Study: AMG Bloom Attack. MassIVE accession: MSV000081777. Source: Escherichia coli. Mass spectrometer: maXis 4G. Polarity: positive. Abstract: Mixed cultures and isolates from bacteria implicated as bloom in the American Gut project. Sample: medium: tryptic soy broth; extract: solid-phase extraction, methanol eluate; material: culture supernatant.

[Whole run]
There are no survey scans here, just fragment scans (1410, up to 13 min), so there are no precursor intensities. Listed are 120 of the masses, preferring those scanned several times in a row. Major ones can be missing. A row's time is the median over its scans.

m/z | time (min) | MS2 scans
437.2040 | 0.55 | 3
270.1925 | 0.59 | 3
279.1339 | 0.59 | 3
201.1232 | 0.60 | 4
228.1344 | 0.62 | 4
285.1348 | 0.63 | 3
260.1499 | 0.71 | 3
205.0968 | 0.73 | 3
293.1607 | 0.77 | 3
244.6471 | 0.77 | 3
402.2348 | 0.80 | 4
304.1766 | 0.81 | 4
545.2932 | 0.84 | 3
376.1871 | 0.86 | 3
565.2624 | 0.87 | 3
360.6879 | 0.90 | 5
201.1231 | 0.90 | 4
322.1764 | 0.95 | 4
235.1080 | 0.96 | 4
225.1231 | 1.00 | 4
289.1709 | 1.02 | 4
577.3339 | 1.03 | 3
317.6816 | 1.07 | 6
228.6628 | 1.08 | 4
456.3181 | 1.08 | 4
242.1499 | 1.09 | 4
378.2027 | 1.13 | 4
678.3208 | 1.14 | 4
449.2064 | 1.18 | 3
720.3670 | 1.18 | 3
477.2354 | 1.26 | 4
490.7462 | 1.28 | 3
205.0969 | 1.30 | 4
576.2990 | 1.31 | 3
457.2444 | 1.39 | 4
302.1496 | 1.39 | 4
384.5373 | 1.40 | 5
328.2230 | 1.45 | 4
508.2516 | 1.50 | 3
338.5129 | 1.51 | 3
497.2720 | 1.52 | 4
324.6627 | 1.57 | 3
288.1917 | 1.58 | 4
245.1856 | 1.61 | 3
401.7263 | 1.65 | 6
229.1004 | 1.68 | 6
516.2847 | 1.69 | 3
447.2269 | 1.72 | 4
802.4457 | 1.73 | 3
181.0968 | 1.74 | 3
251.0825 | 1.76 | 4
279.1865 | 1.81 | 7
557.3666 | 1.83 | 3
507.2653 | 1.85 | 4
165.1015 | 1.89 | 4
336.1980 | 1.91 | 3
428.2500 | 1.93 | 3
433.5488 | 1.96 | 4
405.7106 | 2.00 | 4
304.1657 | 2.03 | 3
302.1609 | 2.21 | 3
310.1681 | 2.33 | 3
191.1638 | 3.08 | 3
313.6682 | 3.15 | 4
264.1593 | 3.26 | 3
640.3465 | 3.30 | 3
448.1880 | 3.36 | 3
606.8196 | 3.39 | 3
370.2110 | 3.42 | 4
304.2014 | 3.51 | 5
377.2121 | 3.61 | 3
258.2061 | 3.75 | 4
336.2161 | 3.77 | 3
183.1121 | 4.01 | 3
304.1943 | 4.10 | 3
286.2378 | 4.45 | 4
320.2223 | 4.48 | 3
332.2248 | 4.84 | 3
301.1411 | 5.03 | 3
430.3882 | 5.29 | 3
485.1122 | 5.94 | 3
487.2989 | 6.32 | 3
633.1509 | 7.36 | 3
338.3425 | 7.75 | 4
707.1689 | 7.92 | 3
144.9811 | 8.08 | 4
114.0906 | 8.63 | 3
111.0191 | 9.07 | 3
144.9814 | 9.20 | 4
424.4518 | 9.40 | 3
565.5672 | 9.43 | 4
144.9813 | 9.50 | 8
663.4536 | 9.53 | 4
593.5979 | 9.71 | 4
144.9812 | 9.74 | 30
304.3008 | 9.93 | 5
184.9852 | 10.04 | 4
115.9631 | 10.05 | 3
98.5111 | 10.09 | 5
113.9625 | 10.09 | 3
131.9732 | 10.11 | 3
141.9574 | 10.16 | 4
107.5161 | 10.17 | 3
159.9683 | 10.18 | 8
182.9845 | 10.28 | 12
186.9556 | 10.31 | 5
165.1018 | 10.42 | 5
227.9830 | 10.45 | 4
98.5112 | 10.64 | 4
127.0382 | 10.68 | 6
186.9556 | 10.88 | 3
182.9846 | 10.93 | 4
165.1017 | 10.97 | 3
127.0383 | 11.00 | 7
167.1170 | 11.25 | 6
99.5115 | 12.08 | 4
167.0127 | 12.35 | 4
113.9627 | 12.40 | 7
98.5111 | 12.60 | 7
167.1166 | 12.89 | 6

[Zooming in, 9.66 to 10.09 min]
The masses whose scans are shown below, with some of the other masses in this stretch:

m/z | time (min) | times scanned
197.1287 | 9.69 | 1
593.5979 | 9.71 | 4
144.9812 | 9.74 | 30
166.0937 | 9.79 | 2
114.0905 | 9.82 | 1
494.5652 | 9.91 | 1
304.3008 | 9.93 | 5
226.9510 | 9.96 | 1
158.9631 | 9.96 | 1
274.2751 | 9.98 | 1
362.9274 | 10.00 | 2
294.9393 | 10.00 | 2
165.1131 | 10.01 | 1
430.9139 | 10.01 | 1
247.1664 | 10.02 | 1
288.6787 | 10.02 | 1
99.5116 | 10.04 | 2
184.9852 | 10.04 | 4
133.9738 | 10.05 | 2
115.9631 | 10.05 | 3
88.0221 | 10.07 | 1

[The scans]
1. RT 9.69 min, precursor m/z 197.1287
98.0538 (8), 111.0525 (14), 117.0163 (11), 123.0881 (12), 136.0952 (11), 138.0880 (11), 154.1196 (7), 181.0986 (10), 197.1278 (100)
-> Best ion formula, uncertain: C10H17N2O2+.

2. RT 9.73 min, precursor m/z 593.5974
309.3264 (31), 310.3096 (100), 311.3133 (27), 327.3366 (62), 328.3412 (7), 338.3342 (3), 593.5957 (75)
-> [M+H]+ of C38H76N2O2; probably CCCCCCCCCCCCCCCCCC(=O)NCCNC(=O)CCCCCCCCCCCCCCCCC or a near isomer. Class: Fatty Acyls.
Peak formulas, by exact mass:
593.5957: C38H77N2O2+ precursor
327.3366: C20H43N2O+
310.3096: C20H40NO+
309.3264: C20H41N2+

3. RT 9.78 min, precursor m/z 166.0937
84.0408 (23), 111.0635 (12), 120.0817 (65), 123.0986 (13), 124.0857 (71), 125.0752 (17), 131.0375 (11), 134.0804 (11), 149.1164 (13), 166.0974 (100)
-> Fragments with one fitting formula: 134.0804 C5H12NO3+.

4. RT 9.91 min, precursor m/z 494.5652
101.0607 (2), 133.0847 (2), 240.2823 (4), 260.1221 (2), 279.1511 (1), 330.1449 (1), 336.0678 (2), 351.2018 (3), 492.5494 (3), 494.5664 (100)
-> Best ion formula, uncertain: C34H72N+.

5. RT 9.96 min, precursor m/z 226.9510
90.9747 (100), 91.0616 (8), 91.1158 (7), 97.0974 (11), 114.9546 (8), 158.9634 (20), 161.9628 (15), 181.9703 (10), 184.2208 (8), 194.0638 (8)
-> Reads as salt cluster ion.

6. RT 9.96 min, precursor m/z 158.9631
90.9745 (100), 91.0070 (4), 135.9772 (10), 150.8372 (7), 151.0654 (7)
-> Reads as salt cluster ion. This scan alone may not settle the call.

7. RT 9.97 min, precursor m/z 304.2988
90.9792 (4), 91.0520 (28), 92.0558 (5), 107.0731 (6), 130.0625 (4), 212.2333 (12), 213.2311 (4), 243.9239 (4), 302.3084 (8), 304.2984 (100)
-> The ion is C21H38N+. This scan alone may not settle the call.

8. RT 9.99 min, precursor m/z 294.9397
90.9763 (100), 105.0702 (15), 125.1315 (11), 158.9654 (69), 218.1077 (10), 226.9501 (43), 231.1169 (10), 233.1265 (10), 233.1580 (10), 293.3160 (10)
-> No confident match or formula.

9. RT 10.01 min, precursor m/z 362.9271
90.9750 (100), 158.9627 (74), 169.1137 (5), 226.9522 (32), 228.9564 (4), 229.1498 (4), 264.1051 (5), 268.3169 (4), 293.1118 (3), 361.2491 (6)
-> Reads as salt cluster ion.

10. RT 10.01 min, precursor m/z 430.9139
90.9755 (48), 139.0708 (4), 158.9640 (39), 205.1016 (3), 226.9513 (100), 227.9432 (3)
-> Reads as salt cluster ion.

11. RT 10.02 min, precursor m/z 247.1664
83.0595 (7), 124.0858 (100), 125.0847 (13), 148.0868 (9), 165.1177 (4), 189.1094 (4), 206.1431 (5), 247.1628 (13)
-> Best ion formula, uncertain: C12H19N6+. This scan alone may not settle the call.
Peak formulas, by exact mass:
247.1628: C12H19N6+ precursor
148.0868: C8H10N3+
124.0858: C6H10N3+
83.0595: C4H7N2+

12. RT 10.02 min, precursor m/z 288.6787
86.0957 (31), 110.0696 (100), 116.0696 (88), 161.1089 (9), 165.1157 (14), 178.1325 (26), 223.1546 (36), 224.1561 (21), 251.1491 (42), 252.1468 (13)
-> Fragments with one fitting formula: 86.0957 C5H12N+. Often a marker: 86.0957 (leucine or isoleucine immonium); isomers are possible.

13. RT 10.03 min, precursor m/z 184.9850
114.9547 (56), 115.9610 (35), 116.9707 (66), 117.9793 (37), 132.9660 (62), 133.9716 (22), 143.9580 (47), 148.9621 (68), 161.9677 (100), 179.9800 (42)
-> Reads as inorganic or metal-containing ion.

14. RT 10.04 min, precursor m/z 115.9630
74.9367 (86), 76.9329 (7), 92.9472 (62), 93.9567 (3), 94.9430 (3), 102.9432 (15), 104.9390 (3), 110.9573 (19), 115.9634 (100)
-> Reads as inorganic or metal-containing ion.

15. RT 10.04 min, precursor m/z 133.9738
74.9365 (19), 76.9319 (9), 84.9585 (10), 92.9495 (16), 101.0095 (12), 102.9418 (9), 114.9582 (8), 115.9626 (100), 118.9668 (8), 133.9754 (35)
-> Reads as inorganic or metal-containing ion.

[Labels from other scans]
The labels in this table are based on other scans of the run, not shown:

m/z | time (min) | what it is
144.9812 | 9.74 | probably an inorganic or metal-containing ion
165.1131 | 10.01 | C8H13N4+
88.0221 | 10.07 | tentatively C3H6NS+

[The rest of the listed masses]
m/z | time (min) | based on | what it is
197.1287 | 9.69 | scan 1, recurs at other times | tentatively C10H17N2O2+ (perhaps background, or a peak's tail)
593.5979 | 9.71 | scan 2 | likely CCCCCCCCCCCCCCCCCC(=O)NCCNC(=O)CCCCCCCCCCCCCCCCC or an isomer, C38H76N2O2 [M+H]+, usually a lab contaminant
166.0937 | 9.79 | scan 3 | unknown
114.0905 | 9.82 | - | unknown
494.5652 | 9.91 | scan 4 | tentatively C34H72N+
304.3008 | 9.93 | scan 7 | probably C21H38N+
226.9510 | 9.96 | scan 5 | probably a salt cluster ion
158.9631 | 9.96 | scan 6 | probably a salt cluster ion
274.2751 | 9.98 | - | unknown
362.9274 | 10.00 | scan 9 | probably a salt cluster ion
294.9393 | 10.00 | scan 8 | unknown
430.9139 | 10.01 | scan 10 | probably a salt cluster ion
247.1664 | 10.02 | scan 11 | tentatively C12H19N6+
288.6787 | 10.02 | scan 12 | unknown
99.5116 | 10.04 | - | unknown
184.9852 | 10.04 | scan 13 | probably an inorganic or metal-containing ion
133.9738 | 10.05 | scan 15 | probably an inorganic or metal-containing ion
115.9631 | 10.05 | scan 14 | probably an inorganic or metal-containing ion